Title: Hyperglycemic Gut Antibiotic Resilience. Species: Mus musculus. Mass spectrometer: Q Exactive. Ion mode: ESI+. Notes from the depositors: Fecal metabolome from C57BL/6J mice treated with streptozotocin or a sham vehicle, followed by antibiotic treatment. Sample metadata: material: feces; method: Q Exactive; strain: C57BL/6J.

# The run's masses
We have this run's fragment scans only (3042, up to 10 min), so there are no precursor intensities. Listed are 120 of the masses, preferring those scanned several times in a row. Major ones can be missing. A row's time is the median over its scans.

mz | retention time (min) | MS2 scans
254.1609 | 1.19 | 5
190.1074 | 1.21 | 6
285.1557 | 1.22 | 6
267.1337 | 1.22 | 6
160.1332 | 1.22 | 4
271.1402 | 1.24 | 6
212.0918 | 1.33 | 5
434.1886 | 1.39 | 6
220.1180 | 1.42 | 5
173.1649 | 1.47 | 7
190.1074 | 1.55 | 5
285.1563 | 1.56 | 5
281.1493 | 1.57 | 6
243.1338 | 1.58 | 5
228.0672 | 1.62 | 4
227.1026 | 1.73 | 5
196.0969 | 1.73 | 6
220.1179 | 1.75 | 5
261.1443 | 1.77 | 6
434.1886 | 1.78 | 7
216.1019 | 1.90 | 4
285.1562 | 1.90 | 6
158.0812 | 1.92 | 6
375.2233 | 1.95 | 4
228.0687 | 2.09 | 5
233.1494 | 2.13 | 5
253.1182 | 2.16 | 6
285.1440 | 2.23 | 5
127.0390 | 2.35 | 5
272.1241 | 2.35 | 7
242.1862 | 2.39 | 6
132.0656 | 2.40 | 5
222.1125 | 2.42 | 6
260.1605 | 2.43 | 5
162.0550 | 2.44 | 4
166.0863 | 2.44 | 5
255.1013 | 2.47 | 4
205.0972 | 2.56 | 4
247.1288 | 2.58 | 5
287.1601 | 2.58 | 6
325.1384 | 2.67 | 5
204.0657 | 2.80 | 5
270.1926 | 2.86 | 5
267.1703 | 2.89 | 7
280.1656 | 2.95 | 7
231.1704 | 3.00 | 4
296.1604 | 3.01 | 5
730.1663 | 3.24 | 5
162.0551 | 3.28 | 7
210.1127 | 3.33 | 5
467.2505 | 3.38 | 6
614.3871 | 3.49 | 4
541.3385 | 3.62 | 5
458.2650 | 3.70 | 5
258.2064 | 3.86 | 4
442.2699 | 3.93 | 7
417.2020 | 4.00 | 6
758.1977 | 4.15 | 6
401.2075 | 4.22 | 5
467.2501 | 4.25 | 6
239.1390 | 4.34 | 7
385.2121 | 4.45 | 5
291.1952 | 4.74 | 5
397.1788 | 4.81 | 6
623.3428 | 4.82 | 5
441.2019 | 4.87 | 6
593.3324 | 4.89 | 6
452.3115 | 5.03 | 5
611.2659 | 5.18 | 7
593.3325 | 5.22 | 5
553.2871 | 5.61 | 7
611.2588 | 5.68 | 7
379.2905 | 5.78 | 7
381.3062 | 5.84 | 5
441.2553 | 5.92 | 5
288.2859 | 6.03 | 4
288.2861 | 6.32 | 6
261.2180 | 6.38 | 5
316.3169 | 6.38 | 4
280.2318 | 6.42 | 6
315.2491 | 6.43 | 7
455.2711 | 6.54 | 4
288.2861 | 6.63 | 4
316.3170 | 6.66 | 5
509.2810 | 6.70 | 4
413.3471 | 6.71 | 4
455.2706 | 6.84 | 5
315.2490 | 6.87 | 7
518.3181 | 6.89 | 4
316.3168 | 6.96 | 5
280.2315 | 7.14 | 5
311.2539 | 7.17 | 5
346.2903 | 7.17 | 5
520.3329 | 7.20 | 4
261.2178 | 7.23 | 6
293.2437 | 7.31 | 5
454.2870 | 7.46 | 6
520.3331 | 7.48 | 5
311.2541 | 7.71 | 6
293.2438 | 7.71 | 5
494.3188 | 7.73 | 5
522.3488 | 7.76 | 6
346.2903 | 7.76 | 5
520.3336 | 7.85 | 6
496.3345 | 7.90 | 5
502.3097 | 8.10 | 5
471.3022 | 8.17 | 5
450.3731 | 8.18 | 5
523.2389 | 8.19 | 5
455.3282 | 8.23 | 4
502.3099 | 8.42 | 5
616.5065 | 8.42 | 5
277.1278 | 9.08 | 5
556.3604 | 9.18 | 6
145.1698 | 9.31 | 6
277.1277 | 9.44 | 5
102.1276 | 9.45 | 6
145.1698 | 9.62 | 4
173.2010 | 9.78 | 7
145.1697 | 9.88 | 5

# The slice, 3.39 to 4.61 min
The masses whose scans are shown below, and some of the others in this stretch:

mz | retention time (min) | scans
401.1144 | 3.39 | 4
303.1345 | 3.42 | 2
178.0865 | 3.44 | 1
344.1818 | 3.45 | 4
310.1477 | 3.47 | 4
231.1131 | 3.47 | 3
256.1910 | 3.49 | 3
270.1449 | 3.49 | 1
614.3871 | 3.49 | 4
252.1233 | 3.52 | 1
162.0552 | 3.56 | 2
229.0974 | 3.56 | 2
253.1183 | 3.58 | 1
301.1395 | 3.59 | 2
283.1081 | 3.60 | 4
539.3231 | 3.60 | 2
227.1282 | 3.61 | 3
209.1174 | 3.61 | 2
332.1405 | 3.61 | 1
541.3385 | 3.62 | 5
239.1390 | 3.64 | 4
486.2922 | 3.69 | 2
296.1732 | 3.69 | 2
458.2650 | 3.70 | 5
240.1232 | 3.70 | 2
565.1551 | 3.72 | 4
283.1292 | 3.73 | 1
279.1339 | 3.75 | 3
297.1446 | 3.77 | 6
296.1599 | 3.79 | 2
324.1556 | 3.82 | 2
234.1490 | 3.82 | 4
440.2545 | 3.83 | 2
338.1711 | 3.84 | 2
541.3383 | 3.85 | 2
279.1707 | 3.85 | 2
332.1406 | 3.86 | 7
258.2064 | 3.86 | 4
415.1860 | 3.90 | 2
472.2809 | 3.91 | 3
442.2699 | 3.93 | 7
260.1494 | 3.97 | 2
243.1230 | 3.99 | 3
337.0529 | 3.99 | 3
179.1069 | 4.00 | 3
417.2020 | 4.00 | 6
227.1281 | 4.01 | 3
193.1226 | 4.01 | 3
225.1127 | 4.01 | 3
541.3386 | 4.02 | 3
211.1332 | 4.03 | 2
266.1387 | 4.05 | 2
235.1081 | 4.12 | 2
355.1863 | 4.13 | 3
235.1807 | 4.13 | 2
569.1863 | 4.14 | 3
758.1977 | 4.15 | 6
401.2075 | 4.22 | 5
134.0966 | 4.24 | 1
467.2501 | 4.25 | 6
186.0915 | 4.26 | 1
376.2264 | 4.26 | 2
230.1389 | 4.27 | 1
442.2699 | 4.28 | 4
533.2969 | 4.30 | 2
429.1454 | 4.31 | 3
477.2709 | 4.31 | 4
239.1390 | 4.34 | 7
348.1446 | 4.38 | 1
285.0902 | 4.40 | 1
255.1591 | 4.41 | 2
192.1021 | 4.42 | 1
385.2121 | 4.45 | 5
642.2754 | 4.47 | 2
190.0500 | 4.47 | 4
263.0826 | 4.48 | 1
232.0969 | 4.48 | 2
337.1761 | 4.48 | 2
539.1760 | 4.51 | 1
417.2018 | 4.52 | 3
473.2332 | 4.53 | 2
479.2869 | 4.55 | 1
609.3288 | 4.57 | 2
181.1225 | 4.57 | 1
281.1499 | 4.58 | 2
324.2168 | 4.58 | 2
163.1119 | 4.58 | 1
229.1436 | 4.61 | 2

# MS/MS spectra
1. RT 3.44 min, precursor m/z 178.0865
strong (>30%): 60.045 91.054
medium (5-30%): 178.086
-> Fragment formulas: 91.054 C7H7+, 60.045 C2H6NO+. Composition C10H12NO2+; not identified further. (p = 1.00)

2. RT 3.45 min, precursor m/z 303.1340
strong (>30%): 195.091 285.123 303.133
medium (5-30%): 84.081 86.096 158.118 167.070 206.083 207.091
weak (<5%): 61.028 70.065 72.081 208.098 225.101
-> Peaks explained: 285.123 C16H17N2O3+, 207.091 C14H11N2+, 195.091 C13H11N2+, 167.070 C9H11O3+, 86.096 C5H12N+, 84.081 C5H10N+. Composition C16H19N2O4+; not identified further. (p = 0.94)

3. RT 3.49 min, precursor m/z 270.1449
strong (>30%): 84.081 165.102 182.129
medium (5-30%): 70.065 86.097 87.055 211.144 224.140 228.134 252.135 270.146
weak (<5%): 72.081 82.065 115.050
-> Fragments: 252.135 C12H18N3O3+, 224.140 C11H18N3O2+, 211.144 C11H19N2O2+, 182.129 C9H16N3O+, 165.102 C9H13N2O+, 84.081 C5H10N+. Ion formula probably C12H20N3O4+. (p = 0.56)

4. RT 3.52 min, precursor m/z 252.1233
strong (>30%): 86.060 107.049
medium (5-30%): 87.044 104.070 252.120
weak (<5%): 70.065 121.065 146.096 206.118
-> Likely formula C13H17NO4 ([M+H]+, ion C13H18NO4+). (p = 0.96). Class: Carboxylic acids and derivatives.
Possible structures for C13H17NO4 [M+H]+ (probability):
- O=C(O)CCCNC(=O)CCc1ccc(O)cc1 (in silico): 0.21
- something else: 0.79

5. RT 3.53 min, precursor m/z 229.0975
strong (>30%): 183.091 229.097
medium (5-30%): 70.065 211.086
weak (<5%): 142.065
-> Peaks explained: 211.086 C13H11N2O+, 183.091 C12H11N2+, 70.065 C4H8N+. Ion formula probably C13H13N2O2+. (p = 0.76).
Possible structures for C13H12N2O2 [M+H]+ (probability):
- CC1=NC(C(=O)O)Cc2c1[nH]c1ccccc21: 0.32
- something else: 0.68

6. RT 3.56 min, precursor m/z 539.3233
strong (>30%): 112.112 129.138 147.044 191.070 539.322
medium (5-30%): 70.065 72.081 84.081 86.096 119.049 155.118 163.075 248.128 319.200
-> Fragments: 191.070 C11H11O3+, 147.044 C9H7O2+, 129.138 C7H17N2+, 112.112 C7H14N+. Likely formula C30H42N4O5 ([M+H]+, ion C30H43N4O5+). (p = 0.94)

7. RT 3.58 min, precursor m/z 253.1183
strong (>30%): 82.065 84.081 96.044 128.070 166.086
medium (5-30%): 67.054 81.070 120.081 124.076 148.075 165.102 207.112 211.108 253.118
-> Fragments: 166.086 C9H12NO2+, 165.102 C9H13N2O+, 128.070 C6H10NO2+, 96.044 C5H6NO+, 84.081 C5H10N+, 82.065 C5H8N+. Composition C12H17N2O4+; not identified further. (p = 0.99)

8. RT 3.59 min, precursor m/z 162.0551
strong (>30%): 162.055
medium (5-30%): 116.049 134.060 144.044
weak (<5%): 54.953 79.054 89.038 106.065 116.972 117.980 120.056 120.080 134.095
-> Fragment formulas: 144.044 C9H6NO+, 116.049 C8H6N+. Composition C9H8NO2+; not identified further. (p = 1.00) Class: Quinolines and derivatives.

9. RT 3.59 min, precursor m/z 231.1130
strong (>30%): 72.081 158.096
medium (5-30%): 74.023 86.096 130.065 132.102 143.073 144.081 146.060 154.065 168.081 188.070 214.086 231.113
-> Assigned ions: 214.086 C13H12NO2+, 188.070 C11H10NO2+, 168.081 C12H10N+, 158.096 C11H12N+, 146.060 C9H8NO+, 130.065 C9H8N+. Level 2: Tetrahydroharman-3-carboxylic acid | C13H14N2O2 | [M+H]+ | CC1NC(C(=O)O)Cc2c1[nH]c1ccccc21

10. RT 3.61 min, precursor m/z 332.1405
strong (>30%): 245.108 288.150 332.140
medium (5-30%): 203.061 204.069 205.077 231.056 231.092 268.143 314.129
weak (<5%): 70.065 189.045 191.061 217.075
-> Assigned ions: 288.150 C16H19FN3O+, 231.056 C12H8FN2O2+. Composition C17H19FN3O3+; not identified further. (p = 1.00)

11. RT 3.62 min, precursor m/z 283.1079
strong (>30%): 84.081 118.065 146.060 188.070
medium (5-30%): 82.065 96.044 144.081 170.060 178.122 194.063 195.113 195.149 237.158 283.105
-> Assigned product ions: 188.070 C11H10NO2+, 146.060 C9H8NO+, 144.081 C10H10N+, 118.065 C8H8N+. Composition C16H15N2O3+; not identified further. (p = 0.94)

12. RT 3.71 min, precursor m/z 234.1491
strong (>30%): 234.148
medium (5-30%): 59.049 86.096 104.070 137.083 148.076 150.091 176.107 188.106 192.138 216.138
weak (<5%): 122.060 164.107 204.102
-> Fragments: 216.138 C14H18NO+, 192.138 C12H18NO+, 188.106 C12H14NO+, 176.107 C11H14NO+, 148.076 C9H10NO+, 59.049 C3H7O+. Composition C14H20NO2+; not identified further. (p = 0.97)

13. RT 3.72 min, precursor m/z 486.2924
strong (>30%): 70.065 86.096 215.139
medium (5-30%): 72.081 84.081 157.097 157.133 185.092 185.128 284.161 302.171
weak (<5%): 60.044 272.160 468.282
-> Likely formula C22H39N5O7 ([M+H]+, ion C22H40N5O7+). (p = 0.97).
Possible structures for C22H39N5O7 [M+H]+ (probability):
- CC(C)CC(NC(=O)C(C)N)C(=O)NC(CO)C(=O)N1CCCC1C(=O)NC(C(=O)O)C(C)C (in silico): 0.06
- CC(C)CC(N)C(=O)NC(C)C(=O)NC(CO)C(=O)N1CCCC1C(=O)NC(C(=O)O)C(C)C (in silico): 0.06
- something else: 0.88

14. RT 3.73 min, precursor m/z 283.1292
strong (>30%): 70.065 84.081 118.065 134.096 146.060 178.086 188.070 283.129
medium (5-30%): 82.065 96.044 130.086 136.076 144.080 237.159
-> Fragment formulas: 188.070 C11H10NO2+, 146.060 C9H8NO+. Likely formula C13H18N2O5 ([M+H]+, ion C13H19N2O5+). (p = 0.94)

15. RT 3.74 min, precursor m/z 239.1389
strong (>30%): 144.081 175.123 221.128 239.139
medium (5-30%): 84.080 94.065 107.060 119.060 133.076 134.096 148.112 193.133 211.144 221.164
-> Fragment formulas: 221.128 C12H17N2O2+, 175.123 C11H15N2+, 148.112 C10H14N+, 144.081 C10H10N+, 134.096 C9H12N+, 84.080 C5H10N+. Likely formula C12H18N2O3 ([M+H]+, ion C12H19N2O3+). (p = 0.73)

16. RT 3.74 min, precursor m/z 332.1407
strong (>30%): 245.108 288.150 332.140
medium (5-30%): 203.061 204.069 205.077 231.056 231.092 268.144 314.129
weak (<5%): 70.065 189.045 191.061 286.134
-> Assigned ions: 288.150 C16H19FN3O+, 231.056 C12H8FN2O2+, 205.077 C11H10FN2O+. Composition C17H19FN3O3+; not identified further. (p = 1.00)

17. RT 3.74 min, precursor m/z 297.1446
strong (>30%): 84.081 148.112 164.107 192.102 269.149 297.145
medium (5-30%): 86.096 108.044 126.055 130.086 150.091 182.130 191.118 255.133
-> Assigned product ions: 269.149 C13H21N2O4+, 84.081 C5H10N+. Likely formula C14H20N2O5 ([M+H]+, ion C14H21N2O5+). (p = 0.71)

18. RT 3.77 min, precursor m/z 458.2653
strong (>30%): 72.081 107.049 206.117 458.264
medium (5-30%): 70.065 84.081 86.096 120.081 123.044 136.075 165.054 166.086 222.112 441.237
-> Fragments: 206.117 C12H16NO2+, 107.049 C7H7O+, 72.081 C4H10N+. Likely formula C25H35N3O5 ([M+H]+, ion C25H36N3O5+). (p = 0.93) Class: Phenols.

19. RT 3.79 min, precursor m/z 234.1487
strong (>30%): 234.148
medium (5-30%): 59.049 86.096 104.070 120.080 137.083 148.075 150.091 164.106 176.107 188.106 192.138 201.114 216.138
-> Fragment formulas: 216.138 C14H18NO+, 192.138 C12H18NO+. Composition C14H20NO2+; not identified further. (p = 0.93)

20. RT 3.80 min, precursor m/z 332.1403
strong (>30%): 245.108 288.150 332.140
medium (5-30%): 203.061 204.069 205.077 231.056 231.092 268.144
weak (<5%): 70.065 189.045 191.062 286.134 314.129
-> Fragment formulas: 288.150 C16H19FN3O+, 268.144 C16H18N3O+, 231.056 C12H8FN2O2+, 205.077 C11H10FN2O+. Likely formula C17H18FN3O3 ([M+H]+, ion C17H19FN3O3+). (p = 0.98)

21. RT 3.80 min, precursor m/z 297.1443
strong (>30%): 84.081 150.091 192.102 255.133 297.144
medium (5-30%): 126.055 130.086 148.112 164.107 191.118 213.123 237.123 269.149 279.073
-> Assigned ions: 255.133 C12H19N2O4+, 150.091 C9H12NO+, 84.081 C5H10N+. Likely formula C14H20N2O5 ([M+H]+, ion C14H21N2O5+). (p = 0.77)

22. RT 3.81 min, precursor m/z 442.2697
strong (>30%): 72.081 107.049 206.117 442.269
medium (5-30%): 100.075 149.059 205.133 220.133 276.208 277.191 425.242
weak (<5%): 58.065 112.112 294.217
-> Fragment formulas: 206.117 C12H16NO2+, 107.049 C7H7O+. Likely formula C25H35N3O4 ([M+H]+, ion C25H36N3O4+). (p = 0.98).
Possible structures for C25H35N3O4 [M+H]+ (probability):
- NCCCCN(CCCNC(=O)CCc1ccc(O)cc1)C(=O)CCc1ccc(O)cc1 (in silico): 0.17
- O=C(CCc1ccc(O)cc1)NCCCCNCCCNC(=O)CCc1ccc(O)cc1 (in silico): 0.03
- something else: 0.80

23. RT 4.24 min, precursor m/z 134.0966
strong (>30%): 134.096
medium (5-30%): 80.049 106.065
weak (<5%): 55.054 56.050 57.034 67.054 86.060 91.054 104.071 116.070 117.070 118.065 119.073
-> Fragments: 106.065 C7H8N+, 80.049 C5H6N+. Composition C9H12N+; not identified further. Possibly formed in the source. (p = 0.95)

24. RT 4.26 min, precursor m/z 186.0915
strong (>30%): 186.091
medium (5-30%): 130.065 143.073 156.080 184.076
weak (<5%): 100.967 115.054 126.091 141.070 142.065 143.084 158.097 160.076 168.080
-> Assigned product ions: 158.097 C11H12N+, 156.080 C11H10N+, 141.070 C11H9+, 130.065 C9H8N+. Level 4: C12H11NO | [M+H]+.

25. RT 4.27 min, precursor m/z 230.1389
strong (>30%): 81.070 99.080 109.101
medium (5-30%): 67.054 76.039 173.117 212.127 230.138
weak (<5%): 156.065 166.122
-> Fragment formulas: 212.127 C11H18NO3+, 173.117 C9H17O3+, 109.101 C8H13+, 99.080 C6H11O+, 81.070 C6H9+, 67.054 C5H7+. Composition C11H20NO4+; not identified further. (p = 1.00) Class: Carboxylic acids and derivatives.

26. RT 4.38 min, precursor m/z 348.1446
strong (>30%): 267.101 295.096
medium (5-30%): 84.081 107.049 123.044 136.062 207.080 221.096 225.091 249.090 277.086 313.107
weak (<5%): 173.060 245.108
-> Fragment formulas: 313.107 C18H17O5+, 295.096 C18H15O4+, 267.101 C17H15O3+, 249.090 C17H13O2+, 225.091 C15H13O2+, 221.096 C16H13O+. Likely formula C18H18O6 ([M+NH4]+, ion C18H22NO6+). (p = 0.97).
Possible structures for C18H18O6 [M+NH4]+ (probability):
- O=C(O)CCc1ccc(O)c(-c2cc(CCC(=O)O)ccc2O)c1: 0.09
- 2,2-bis(3-hydroxyphenyl)hexanedioic acid, O=C(O)CCCC(C(=O)O)(c1cccc(O)c1)c1cccc(O)c1: 0.04
- O=C(O)CCc1cccc(O)c1-c1c(O)cccc1CCC(=O)O (in silico): 0.03
- something else: 0.84

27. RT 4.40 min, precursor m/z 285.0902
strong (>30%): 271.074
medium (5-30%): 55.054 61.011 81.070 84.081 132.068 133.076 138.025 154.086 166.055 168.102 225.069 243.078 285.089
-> Fragment formulas: 271.074 C11H15N2O4S+, 154.086 C8H12NO2+, 133.076 C8H9N2+, 61.011 C2H5S+. Likely formula C12H16N2O4S ([M+H]+, ion C12H17N2O4S+). (p = 0.98).
Possible structures for C12H16N2O4S [M+H]+ (probability):
- COC(=O)c1ccc(NC(CCSC)C(=O)O)cn1 (in silico): 0.21
- something else: 0.79

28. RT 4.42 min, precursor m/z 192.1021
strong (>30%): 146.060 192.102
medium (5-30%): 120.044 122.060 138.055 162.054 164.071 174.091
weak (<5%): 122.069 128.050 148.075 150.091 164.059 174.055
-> Composition C11H14NO2+; not identified further. (p = 1.00)

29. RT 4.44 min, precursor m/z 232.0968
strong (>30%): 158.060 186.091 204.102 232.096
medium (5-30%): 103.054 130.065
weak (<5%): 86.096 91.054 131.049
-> Peaks explained: 204.102 C12H14NO2+, 186.091 C12H12NO+, 158.060 C10H8NO+, 130.065 C9H8N+. Likely formula C13H13NO3 ([M+H]+, ion C13H14NO3+). (p = 0.97)

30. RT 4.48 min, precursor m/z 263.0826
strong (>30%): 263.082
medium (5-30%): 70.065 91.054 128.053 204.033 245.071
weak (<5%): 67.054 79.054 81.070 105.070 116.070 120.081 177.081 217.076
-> Assigned product ions: 245.071 C13H10FN2O2+, 217.076 C12H10FN2O+, 120.081 C8H10N+, 91.054 C7H7+, 70.065 C4H8N+, 67.054 C5H7+. Likely formula C13H11FN2O3 ([M+H]+, ion C13H12FN2O3+). (p = 0.94).
Possible structures for C13H11FN2O3 [M+H]+ (probability):
- Nc1cc2c(cc1F)c(=O)c(C(=O)O)cn2C1CC1: 0.35
- something else: 0.65

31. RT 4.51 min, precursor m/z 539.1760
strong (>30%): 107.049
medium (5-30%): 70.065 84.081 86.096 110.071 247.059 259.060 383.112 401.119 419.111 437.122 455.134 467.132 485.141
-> Assigned ions: 485.141 C25H25O10+, 467.132 C25H23O9+, 437.122 C24H21O8+, 107.049 C7H7O+. Likely formula C25H30O13 ([M+H]+, ion C25H31O13+). (p = 0.93)

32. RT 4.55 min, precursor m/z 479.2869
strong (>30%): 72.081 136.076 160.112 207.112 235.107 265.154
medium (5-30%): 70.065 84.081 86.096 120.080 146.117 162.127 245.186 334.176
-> Fragments: 265.154 C14H21N2O3+, 136.076 C8H10NO+. Likely formula C24H38N4O6 ([M+H]+, ion C24H39N4O6+). (p = 0.94)

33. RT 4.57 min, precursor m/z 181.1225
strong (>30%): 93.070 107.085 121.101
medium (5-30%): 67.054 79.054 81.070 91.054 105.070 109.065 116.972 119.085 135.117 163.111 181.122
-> Assigned product ions: 121.101 C9H13+, 107.085 C8H11+, 93.070 C7H9+. Likely formula C11H16O2 ([M+H]+, ion C11H17O2+). (p = 0.88)

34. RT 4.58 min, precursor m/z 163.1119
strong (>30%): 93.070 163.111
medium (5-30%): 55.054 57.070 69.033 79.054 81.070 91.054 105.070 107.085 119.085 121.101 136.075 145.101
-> Comes out with scan 33, and the two masses fit one molecule, C11H16O2, as [M+H]+ there and [M+H-H2O]+ here. That would make the ion C11H15O+.

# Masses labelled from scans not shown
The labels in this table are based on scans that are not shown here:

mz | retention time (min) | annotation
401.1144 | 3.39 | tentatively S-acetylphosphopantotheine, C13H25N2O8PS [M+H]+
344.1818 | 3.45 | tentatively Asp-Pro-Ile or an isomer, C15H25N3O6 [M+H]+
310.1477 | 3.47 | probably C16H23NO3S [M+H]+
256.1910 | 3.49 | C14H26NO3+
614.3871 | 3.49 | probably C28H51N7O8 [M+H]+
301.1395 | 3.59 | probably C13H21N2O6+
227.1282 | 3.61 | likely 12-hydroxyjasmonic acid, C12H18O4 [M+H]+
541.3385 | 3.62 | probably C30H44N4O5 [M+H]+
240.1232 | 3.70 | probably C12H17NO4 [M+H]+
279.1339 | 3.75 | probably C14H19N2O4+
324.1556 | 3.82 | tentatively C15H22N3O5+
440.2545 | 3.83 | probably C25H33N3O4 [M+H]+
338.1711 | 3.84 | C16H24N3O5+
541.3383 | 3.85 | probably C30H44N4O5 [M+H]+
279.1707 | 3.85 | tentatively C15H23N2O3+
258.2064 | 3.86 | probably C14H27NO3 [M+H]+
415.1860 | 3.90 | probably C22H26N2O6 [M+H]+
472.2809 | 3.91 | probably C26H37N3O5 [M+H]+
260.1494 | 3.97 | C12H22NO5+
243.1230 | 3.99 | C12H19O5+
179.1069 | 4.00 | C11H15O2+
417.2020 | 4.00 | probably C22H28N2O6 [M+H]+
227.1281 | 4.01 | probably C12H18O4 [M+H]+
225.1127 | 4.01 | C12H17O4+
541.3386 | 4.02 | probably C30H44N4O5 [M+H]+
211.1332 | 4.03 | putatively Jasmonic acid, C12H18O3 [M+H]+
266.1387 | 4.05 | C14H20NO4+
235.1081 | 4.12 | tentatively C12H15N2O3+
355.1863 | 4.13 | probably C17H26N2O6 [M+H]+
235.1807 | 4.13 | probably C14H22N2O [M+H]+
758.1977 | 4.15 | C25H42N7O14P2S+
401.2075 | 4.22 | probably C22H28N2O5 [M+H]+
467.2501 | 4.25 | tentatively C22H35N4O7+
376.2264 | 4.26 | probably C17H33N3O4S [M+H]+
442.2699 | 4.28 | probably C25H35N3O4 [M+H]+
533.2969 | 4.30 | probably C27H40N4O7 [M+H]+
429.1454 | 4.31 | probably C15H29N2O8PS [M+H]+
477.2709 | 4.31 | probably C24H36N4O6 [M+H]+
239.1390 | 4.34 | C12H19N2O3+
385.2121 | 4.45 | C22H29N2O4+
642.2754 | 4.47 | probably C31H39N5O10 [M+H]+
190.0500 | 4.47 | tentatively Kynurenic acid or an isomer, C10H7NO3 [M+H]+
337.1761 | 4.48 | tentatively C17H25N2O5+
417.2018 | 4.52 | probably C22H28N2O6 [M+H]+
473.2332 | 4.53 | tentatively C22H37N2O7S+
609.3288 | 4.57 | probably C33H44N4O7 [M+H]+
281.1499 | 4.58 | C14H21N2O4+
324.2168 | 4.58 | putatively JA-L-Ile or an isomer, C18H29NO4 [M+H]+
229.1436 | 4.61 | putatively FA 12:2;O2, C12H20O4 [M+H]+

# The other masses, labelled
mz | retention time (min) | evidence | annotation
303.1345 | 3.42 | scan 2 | C16H19N2O4+
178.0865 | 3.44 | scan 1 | C10H12NO2+
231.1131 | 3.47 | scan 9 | putatively Tetrahydroharman-3-carboxylic acid, C13H14N2O2 [M+H]+
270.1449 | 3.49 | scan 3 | tentatively C12H20N3O4+
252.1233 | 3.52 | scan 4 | probably C13H17NO4 [M+H]+
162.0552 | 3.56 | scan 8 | C9H8NO2+
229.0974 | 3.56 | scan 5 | tentatively C13H13N2O2+
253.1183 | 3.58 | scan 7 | C12H17N2O4+
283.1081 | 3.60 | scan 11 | C16H15N2O3+
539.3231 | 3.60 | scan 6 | probably C30H42N4O5 [M+H]+
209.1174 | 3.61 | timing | probably [M+H-H2O]+ of the molecule that gives 227.1282 (likely 12-hydroxyjasmonic acid)
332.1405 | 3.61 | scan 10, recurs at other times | C17H19FN3O3+ (perhaps background, or a peak's tail)
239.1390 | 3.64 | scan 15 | probably C12H18N2O3 [M+H]+
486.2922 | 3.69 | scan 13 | probably C22H39N5O7 [M+H]+
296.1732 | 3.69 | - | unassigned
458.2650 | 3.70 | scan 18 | probably C25H35N3O5 [M+H]+
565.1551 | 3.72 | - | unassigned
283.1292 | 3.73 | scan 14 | probably C13H18N2O5 [M+H]+
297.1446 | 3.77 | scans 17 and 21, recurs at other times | probably C14H20N2O5 [M+H]+ (perhaps background, or a peak's tail)
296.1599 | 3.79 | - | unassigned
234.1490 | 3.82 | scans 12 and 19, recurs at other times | C14H20NO2+ (perhaps background, or a peak's tail)
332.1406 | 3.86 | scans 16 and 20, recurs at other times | probably C17H18FN3O3 [M+H]+ (perhaps background, or a peak's tail)
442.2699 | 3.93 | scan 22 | probably C25H35N3O4 [M+H]+
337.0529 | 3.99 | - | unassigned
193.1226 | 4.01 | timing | probably [M+H-H2O]+ of the molecule that gives 211.1332 (putatively Jasmonic acid)
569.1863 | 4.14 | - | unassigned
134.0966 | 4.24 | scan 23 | C9H12N+
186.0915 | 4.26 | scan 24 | probably C12H11NO [M+H]+
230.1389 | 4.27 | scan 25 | C11H20NO4+
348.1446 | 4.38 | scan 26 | probably C18H18O6 [M+NH4]+
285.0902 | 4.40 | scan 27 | probably C12H16N2O4S [M+H]+
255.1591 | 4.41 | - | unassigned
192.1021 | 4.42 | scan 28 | C11H14NO2+
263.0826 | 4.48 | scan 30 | probably C13H11FN2O3 [M+H]+
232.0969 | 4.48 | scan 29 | probably C13H13NO3 [M+H]+
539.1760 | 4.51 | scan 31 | probably C25H30O13 [M+H]+
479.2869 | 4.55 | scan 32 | probably C24H38N4O6 [M+H]+
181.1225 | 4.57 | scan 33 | probably C11H16O2 [M+H]+
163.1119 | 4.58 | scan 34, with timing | probably [M+H-H2O]+ of the molecule that gives 181.1225 (C11H16O2)

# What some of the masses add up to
- At 3.61 min, 2 masses probably come from one molecule, likely 12-hydroxyjasmonic acid (C12H18O4): 227.1282 [M+H]+ and 209.1174 [M+H-H2O]+.
- At 4.03 min, 2 masses probably come from one molecule, putatively Jasmonic acid (C12H18O3): 211.1332 [M+H]+ and 193.1226 [M+H-H2O]+.
- At 4.57 min, 2 masses probably come from one molecule, C11H16O2: 181.1225 [M+H]+ and 163.1119 [M+H-H2O]+.